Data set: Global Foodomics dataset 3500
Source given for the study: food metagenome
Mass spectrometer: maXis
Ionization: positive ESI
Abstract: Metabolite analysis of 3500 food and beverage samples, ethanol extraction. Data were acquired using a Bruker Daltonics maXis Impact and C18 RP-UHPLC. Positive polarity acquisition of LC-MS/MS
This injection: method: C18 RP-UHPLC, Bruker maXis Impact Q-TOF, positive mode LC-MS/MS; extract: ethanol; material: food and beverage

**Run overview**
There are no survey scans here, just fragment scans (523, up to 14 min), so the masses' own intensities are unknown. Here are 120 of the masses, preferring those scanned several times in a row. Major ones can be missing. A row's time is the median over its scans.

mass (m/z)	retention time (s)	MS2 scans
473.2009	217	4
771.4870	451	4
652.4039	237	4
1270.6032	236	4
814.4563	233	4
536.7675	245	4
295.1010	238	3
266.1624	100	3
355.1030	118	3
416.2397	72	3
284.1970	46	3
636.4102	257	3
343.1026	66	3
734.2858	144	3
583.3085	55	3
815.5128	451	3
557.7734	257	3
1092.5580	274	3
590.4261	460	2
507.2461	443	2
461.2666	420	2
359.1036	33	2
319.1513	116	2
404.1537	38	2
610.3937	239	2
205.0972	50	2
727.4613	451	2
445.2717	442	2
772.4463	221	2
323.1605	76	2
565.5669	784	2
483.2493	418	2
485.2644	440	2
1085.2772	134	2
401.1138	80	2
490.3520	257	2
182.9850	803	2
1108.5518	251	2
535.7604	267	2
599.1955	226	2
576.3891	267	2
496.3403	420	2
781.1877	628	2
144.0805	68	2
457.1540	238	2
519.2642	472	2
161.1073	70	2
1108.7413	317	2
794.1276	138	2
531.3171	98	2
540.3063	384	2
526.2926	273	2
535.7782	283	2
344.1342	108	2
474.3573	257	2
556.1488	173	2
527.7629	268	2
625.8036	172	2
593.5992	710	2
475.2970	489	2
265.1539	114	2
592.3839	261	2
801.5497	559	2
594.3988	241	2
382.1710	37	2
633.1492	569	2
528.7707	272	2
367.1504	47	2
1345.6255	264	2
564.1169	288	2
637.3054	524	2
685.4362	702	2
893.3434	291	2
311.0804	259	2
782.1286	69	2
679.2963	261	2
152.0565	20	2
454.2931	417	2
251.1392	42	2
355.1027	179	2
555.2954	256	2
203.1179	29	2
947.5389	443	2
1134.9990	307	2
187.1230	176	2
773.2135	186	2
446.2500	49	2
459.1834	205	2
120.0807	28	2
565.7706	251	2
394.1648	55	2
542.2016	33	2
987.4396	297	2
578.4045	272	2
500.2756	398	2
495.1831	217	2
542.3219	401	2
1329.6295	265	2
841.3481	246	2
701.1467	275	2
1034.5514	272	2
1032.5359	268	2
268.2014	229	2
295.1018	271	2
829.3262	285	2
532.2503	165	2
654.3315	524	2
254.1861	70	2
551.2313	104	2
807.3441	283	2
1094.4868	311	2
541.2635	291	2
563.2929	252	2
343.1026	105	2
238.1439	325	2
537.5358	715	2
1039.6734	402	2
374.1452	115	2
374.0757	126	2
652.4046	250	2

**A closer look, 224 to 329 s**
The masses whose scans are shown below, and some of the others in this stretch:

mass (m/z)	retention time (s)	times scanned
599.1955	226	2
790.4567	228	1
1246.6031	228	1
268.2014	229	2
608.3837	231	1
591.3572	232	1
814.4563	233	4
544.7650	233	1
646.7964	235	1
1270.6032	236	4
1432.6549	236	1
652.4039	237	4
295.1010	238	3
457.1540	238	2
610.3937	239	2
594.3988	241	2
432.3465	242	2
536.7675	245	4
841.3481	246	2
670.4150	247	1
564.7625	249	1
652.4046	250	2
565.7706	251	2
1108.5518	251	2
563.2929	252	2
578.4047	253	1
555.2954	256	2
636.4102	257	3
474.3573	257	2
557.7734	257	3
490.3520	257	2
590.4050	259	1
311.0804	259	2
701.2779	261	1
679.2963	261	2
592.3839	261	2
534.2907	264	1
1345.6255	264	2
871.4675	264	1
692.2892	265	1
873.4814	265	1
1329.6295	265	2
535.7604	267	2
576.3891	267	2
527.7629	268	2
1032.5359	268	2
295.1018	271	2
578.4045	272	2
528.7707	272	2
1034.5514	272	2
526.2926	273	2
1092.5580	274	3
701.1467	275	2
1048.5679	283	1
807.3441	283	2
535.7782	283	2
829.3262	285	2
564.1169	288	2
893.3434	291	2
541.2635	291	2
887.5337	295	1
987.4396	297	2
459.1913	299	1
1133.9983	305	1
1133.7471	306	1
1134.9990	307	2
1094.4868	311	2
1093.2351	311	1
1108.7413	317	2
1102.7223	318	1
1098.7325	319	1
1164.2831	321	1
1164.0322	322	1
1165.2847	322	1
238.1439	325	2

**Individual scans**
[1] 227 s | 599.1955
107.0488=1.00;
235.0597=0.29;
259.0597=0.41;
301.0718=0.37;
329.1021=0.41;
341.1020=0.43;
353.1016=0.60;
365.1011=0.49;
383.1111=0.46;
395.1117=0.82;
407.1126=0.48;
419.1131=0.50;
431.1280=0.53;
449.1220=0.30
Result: [M+H]+ of C27H34O15, probably Phloretin + C-Hex, C-Hex, O=C(CCc1ccc(O)cc1)c1c(O)c(C2OC(CO)C(O)C(O)C2O)c(O)c(C2OC(CO)C(O)C(O)C2O)c1O.
Chance of each structure for C27H34O15 [M+H]+: 76% Phloretin + C-Hex, C-Hex, O=C(CCc1ccc(O)cc1)c1c(O)c(C2OC(CO)C(O)C(O)C2O)c(O)c(C2OC(CO)C(O)C(O)C2O)c1O | 4% O=C(CCc1cc(C2OC(CO)C(O)C(O)C2O)c(O)c(C2OC(CO)C(O)C(O)C2O)c1)c1c(O)cc(O)cc1O | 20% something else
Peak formulas, by exact mass: 107.0488 = C7H7O+ hydroxybenzyl | 235.0597 = C12H11O5+ | 259.0597 = C14H11O5+ | 301.0718 = C16H13O6+ | 329.1021 = C18H17O6+ | 341.1020 = C19H17O6+ | 419.1131 = C24H19O7+ | 449.1220 = C25H21O8+

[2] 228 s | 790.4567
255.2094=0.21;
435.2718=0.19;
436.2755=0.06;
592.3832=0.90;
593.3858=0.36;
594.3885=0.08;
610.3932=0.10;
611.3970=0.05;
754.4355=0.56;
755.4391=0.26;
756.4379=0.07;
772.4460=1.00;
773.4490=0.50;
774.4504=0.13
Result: Ion formula probably C39H68NO15+. Another ion of the same compound would help confirm this.
Peak formulas, by exact mass: 255.2094 = C19H27+ | 435.2718 = C25H39O6+ | 592.3832 = C33H54NO8+ (C6H14O7 lost) | 610.3932 = C33H56NO9+ (C6H12O6 lost) | 754.4355 = C39H64NO13+ (2 H2O lost) | 772.4460 = C39H66NO14+ (H2O lost)

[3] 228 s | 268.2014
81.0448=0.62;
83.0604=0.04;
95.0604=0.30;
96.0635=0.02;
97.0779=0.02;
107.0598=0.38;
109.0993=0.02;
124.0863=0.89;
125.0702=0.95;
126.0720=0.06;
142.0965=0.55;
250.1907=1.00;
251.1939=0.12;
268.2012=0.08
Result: Tentatively CCCCCCCC(=O)NC(CO)Cc1cnc[nH]1 (C14H25N3O2, [M+H]+). Class: Fatty Acyls.
Chance of each structure for C14H25N3O2 [M+H]+: 64% CCCCCCCC(=O)NC(CO)Cc1cnc[nH]1 | 36% something else
Peak formulas, by exact mass: 81.0448 = C4H5N2+ (C10H21NO2 lost) | 83.0604 = C4H7N2+ (C10H19NO2 lost) | 95.0604 = C5H7N2+ (C9H19NO2 lost) | 107.0598 = C6H7N2+ (C8H19NO2 lost) | 124.0863 = C6H10N3+ (C8H16O2 lost) | 125.0702 = C6H9N2O+ (C8H17NO lost) | 142.0965 = C6H12N3O+ (C8H14O lost) | 250.1907 = C14H24N3O+ (H2O lost) | 268.2012 = C14H26N3O2+ precursor

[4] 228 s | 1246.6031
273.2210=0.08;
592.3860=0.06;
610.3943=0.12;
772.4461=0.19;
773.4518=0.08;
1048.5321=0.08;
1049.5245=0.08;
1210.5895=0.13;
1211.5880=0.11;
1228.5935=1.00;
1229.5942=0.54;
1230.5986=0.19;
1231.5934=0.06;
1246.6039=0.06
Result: Ion formula probably C56H96NO29+. Another ion of the same compound would help confirm this.
Peak formulas, by exact mass: 273.2210 = C19H29O+ | 772.4461 = C39H66NO14+ | 1210.5895 = C56H92NO27+ (2 H2O lost) | 1211.5880 = C56H93NO27+• | 1228.5935 = C56H94NO28+ (H2O lost) | 1229.5942 = C56H95NO28+• | 1246.6039 = C56H96NO29+ precursor

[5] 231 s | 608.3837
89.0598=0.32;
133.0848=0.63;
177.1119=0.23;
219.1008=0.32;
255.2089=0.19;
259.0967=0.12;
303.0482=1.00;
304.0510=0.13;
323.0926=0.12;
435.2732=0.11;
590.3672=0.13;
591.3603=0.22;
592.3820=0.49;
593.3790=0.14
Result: Ion formula probably C26H58NO14+. Class: Organooxygen compounds. A better scan would help confirm this.
Peak formulas, by exact mass: 89.0598 = C4H9O2+ | 133.0848 = C6H13O3+ | 177.1119 = C8H17O4+ | 219.1008 = C13H15O3+ | 255.2089 = C19H27+ | 259.0967 = C15H15O4+ | 591.3603 = C26H55O14+ (NH3 lost)

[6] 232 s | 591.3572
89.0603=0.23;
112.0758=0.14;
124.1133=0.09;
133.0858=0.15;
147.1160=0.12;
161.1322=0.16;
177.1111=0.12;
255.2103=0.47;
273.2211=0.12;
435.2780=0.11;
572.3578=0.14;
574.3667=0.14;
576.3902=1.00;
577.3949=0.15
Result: Ion formula probably C26H55O14+. Much of the strong signal is not assigned to this ion.

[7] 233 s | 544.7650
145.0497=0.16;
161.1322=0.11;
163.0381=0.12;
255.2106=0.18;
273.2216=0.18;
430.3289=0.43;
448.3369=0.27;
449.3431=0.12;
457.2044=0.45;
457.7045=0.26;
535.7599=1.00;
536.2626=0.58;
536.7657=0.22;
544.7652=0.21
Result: By mass alone: 161.1322 C12H17+.

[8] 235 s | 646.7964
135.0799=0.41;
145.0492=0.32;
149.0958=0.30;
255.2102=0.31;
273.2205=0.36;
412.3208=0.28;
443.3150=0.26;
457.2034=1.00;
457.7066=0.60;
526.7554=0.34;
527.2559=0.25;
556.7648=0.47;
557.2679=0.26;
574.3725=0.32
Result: Unassigned.

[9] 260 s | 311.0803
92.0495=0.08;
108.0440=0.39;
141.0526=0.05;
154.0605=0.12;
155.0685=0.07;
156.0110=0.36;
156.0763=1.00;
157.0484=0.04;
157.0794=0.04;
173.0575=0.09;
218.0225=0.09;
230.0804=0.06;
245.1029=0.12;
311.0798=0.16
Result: [M+H]+ of C12H14N4O4S, probably Sulfadimethoxine, COc1cc(NS(=O)(=O)c2ccc(N)cc2)nc(OC)n1.
Chance of each structure for C12H14N4O4S [M+H]+: 79% Sulfadimethoxine, COc1cc(NS(=O)(=O)c2ccc(N)cc2)nc(OC)n1 | 9% sulphamoprine, COc1cc(OC)nc(NS(=O)(=O)c2ccc(N)cc2)n1 | 5% Sulfadoxine, COc1ncnc(NS(=O)(=O)c2ccc(N)cc2)c1OC | 7% something else
Peak formulas, by exact mass: 92.0495 = C6H6N+ (*c1ccc(N)cc1) | 108.0440 = C6H6NO+ | 154.0605 = C6H8N3O2+ (*Nc1cc(OC)nc(OC)n1) | 156.0110 = C6H6NO2S+ (*S(=O)(=O)c1ccc(N)cc1) | 156.0763 = C6H10N3O2+ (*Nc1cc(OC)nc(OC)n1) | 218.0225 = C6H8N3O4S+ (*S(=O)(=O)Nc1cc(OC)nc(OC)n1) | 245.1029 = C12H13N4O2+ (H2O2S lost) | 311.0798 = C12H15N4O4S+ precursor

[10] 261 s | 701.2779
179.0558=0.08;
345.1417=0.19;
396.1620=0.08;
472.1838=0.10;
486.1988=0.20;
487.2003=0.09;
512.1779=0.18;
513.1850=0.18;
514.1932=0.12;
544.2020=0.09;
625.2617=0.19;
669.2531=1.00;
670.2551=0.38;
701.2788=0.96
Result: [M+Na]+ of C35H42N4O10, probably Hv-NCC-1, COC(=O)C1C(=O)c2c([nH]c(Cc3[nH]c(C=O)c(C)c3CCO)c2C)C1c1[nH]c(CC2NC(=O)C(C(O)CO)=C2C)c(C)c1CCC(=O)O. Class: Tetrapyrroles and derivatives.
Chance of each structure for C35H42N4O10 [M+Na]+: 70% Hv-NCC-1, COC(=O)C1C(=O)c2c([nH]c(Cc3[nH]c(C=O)c(C)c3CCO)c2C)C1c1[nH]c(CC2NC(=O)C(C(O)CO)=C2C)c(C)c1CCC(=O)O | 30% something else
Peak formulas, by exact mass: 514.1932 = C27H29N3NaO6+ (C8H13NO4 lost) | 669.2531 = C34H38N4NaO9+ (CH4O lost) | 701.2788 = C35H42N4NaO10+ precursor

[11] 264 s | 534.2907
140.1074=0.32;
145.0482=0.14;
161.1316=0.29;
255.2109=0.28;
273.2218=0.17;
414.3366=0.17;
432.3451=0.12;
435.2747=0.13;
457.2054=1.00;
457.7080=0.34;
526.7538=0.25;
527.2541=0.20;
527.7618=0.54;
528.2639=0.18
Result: By mass alone: 161.1316 C12H17+, 140.1074 C8H14NO+.

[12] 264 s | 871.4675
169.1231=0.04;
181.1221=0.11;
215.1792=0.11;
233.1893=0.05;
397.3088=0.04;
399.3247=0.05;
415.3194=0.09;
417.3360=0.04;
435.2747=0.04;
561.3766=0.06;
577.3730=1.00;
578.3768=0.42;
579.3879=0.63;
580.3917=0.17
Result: Ion formula probably C44H71O17+.
Peak formulas, by exact mass: 181.1221 = C11H17O2+ | 215.1792 = C16H23+ | 233.1893 = C16H25O+ | 399.3247 = C27H43O2+ | 415.3194 = C27H43O3+ | 417.3360 = C27H45O3+ | 561.3766 = C33H53O7+ | 577.3730 = C33H53O8+ | 579.3879 = C33H55O8+

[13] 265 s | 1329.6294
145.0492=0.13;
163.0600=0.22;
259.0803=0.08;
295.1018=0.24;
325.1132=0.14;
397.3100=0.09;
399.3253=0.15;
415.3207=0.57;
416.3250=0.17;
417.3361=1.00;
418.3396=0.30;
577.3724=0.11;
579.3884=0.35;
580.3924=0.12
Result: Ion formula probably C61H101O31+.
Peak formulas, by exact mass: 145.0492 = C6H9O4+ | 163.0600 = C6H11O5+ | 259.0803 = C11H15O7+ | 295.1018 = C11H19O9+ | 325.1132 = C12H21O10+ | 397.3100 = C27H41O2+ | 399.3253 = C27H43O2+ | 415.3207 = C27H43O3+ | 417.3361 = C27H45O3+

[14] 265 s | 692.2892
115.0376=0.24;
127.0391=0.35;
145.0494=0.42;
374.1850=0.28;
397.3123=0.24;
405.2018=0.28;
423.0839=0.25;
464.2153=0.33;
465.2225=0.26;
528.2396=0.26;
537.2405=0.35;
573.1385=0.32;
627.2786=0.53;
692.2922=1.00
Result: C33H43N5NaO10+; most likely C33H43N5O10 as [M+Na]+. No structure assigned. Another ion of the same compound would help confirm this.
Peak formulas, by exact mass: 127.0391 = C6H7O3+ | 145.0494 = C6H9O4+ | 423.0839 = C21H15N2O8+ | 692.2922 = C33H43N5NaO10+ precursor

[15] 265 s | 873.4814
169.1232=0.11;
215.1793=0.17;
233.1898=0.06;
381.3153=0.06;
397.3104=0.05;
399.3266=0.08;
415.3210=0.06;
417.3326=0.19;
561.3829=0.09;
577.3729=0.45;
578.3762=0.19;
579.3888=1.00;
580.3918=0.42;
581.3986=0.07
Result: Ion formula probably C44H71O17+. The selected precursor is its M+2 isotope peak.

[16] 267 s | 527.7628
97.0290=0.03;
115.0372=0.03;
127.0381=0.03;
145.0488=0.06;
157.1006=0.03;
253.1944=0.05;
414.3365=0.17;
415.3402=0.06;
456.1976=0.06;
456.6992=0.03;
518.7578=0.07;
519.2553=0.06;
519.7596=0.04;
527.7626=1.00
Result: By mass alone: 157.1006 C12H13+, 97.0290 C5H5O2+.

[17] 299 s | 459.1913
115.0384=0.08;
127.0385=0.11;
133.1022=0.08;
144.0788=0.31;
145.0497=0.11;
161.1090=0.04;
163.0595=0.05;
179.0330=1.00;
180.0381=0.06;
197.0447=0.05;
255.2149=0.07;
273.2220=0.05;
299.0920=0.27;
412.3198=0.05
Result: C27H27N2O5+; most likely C27H26N2O5 as [M+H]+. No structure assigned. Class: Carboxylic acids and derivatives. A better scan would help confirm this.
Peak formulas, by exact mass: 115.0384 = C5H7O3+ | 127.0385 = C6H7O3+ | 145.0497 = C6H9O4+ | 163.0595 = C6H11O5+ | 179.0330 = C9H7O4+ | 197.0447 = C9H9O5+ | 299.0920 = C17H15O5+ (C10H12N2 lost)

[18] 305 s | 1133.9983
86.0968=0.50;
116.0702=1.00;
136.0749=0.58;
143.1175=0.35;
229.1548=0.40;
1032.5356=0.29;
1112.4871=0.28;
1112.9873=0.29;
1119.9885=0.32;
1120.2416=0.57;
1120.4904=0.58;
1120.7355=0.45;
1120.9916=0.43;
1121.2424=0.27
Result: By mass alone: 116.0702 C5H10NO2+, 86.0968 C5H12N+.

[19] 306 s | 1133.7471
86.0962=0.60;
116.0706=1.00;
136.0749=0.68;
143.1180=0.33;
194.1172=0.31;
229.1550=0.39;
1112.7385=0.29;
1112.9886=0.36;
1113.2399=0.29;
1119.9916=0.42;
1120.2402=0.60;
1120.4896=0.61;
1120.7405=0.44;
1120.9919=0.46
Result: By mass alone: 143.1180 C7H15N2O+, 116.0706 C5H10NO2+, 86.0962 C5H12N+.

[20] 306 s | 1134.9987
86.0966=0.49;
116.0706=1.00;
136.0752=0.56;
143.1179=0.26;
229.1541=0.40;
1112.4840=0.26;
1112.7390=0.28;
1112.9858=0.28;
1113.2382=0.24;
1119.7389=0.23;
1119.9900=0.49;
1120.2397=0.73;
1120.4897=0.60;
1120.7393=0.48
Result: By mass alone: 143.1179 C7H15N2O+, 116.0706 C5H10NO2+, 86.0966 C5H12N+.

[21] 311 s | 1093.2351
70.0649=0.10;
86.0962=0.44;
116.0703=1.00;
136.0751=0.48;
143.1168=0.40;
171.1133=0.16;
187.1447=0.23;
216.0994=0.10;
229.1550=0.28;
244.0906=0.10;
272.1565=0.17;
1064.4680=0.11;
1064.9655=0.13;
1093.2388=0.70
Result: By mass alone: 116.0703 C5H10NO2+, 86.0962 C5H12N+, 70.0649 C4H8N+.

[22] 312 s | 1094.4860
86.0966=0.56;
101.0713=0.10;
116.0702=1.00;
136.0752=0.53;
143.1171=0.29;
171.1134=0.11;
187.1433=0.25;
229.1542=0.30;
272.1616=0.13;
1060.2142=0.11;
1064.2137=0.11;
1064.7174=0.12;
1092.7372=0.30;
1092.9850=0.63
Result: By mass alone: 116.0702 C5H10NO2+, 101.0713 C4H9N2O+, 86.0966 C5H12N+.

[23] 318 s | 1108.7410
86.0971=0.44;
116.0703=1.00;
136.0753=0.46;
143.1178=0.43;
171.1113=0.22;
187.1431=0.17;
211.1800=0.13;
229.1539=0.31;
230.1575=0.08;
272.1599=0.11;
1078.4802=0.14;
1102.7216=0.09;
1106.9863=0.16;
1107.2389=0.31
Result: By mass alone: 116.0703 C5H10NO2+, 86.0971 C5H12N+.

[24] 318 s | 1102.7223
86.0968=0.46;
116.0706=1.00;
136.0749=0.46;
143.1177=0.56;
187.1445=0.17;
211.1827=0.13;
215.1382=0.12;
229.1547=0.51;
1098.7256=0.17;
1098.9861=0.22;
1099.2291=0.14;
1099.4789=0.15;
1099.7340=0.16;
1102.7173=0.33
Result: By mass alone: 116.0706 C5H10NO2+, 86.0968 C5H12N+.

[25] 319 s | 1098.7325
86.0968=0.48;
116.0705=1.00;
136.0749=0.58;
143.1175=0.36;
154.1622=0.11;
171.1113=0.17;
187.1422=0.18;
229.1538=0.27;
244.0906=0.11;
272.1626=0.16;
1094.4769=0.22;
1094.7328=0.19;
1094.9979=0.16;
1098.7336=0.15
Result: By mass alone: 116.0705 C5H10NO2+, 86.0968 C5H12N+.

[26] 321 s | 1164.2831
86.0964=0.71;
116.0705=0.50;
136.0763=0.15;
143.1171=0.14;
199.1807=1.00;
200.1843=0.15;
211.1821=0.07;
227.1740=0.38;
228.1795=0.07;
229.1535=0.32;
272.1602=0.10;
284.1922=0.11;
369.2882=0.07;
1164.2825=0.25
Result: By mass alone: 136.0763 C8H10NO+, 116.0705 C5H10NO2+, 86.0964 C5H12N+.

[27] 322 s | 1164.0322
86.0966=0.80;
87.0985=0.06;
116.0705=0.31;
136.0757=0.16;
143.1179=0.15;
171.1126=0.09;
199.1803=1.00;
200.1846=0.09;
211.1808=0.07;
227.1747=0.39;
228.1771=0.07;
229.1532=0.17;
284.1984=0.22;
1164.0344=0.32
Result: By mass alone: 136.0757 C8H10NO+, 116.0705 C5H10NO2+, 86.0966 C5H12N+.

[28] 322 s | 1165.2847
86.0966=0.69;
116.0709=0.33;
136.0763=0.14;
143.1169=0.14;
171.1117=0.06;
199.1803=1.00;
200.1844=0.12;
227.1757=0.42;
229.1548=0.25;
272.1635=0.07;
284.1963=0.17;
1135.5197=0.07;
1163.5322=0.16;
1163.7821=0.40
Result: By mass alone: 136.0763 C8H10NO+, 116.0709 C5H10NO2+, 86.0966 C5H12N+.

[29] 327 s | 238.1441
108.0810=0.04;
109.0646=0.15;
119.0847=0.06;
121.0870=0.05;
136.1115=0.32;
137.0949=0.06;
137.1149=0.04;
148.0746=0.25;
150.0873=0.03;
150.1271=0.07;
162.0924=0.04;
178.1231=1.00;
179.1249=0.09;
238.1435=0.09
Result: C13H20NO3+; most likely C13H19NO3 as [M+H]+. No structure assigned.
Peak formulas, by exact mass: 108.0810 = C7H10N+ (C6H10O3 lost) | 109.0646 = C7H9O+ (C6H11NO2 lost) | 119.0847 = C9H11+ (C4H9NO3 lost) | 136.1115 = C9H14N+ (C4H6O3 lost) | 137.0949 = C9H13O+ (C4H7NO2 lost) | 148.0746 = C9H10NO+ (C4H10O2 lost) | 150.1271 = C10H16N+ (C3H4O3 lost) | 178.1231 = C11H16NO+ (C2H4O2 lost) | 238.1435 = C13H20NO3+ precursor

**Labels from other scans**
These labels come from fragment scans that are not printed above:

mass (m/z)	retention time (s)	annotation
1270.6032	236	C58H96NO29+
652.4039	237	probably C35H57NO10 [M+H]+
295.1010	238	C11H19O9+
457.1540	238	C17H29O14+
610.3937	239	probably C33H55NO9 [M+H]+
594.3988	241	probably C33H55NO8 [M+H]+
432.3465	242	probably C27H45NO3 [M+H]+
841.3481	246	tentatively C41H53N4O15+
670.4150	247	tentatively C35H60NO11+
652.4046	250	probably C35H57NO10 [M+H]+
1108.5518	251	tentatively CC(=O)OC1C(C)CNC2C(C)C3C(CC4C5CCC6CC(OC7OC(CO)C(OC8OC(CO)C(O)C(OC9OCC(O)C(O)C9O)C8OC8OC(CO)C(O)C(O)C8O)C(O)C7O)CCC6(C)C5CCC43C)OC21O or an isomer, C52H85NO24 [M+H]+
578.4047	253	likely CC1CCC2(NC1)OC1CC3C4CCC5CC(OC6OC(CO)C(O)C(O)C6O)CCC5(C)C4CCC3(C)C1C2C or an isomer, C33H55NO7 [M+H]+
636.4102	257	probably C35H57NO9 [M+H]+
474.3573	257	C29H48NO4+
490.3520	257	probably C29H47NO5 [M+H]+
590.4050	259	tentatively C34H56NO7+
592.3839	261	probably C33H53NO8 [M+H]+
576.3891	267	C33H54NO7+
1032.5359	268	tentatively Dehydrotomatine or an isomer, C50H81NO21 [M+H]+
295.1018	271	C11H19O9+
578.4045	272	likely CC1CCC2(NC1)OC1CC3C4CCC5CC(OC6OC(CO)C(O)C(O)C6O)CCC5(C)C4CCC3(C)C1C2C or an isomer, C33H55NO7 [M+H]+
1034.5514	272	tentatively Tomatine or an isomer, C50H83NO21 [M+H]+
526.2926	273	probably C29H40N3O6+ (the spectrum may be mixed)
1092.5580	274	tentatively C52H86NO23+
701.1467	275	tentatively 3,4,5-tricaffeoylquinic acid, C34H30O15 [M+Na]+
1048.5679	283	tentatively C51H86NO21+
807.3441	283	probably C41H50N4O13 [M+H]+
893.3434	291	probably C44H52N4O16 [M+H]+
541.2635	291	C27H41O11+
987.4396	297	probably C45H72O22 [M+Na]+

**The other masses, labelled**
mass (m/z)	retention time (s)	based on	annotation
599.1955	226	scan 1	likely Phloretin + C-Hex, C-Hex, C27H34O15 [M+H]+
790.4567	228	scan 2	tentatively C39H68NO15+
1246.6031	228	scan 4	tentatively C56H96NO29+
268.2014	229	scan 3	tentatively CCCCCCCC(=O)NC(CO)Cc1cnc[nH]1, C14H25N3O2 [M+H]+
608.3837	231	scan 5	tentatively C26H58NO14+
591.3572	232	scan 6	tentatively C26H55O14+ (the spectrum may be mixed)
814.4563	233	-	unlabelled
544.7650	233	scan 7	unlabelled
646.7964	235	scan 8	unlabelled
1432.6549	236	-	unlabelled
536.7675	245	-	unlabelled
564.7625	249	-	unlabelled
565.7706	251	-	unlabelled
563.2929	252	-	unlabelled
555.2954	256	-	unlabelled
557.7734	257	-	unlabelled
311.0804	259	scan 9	likely Sulfadimethoxine, C12H14N4O4S [M+H]+, often an added standard
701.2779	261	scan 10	likely Hv-NCC-1, C35H42N4O10 [M+Na]+
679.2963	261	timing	probably [M+H]+ of the molecule that gives 701.2779 (likely Hv-NCC-1)
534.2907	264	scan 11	unlabelled
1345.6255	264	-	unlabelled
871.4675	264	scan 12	tentatively C44H71O17+
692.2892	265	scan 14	probably C33H43N5O10 [M+Na]+
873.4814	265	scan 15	perhaps an isotope peak of C44H71O17+
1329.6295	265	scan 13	tentatively C61H101O31+
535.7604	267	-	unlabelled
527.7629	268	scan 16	unlabelled
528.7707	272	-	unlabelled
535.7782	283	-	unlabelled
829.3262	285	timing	probably [M+Na]+ of the molecule that gives 807.3441 (C41H50N4O13)
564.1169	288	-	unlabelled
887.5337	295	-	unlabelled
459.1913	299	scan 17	probably C27H26N2O5 [M+H]+
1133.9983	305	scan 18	unlabelled
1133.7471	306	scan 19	unlabelled
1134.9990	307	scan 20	unlabelled
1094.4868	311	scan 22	unlabelled
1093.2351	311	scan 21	unlabelled
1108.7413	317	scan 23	unlabelled
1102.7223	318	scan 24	unlabelled
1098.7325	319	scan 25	unlabelled
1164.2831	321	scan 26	unlabelled
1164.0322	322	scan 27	unlabelled
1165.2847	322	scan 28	unlabelled
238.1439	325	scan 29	probably C13H19NO3 [M+H]+

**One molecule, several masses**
- At 261 s, 2 masses probably come from one molecule, likely Hv-NCC-1 (C35H42N4O10): 701.2779 [M+Na]+ and 679.2963 [M+H]+.
- At 283 s, 2 masses probably come from one molecule, C41H50N4O13: 807.3441 [M+H]+ and 829.3262 [M+Na]+.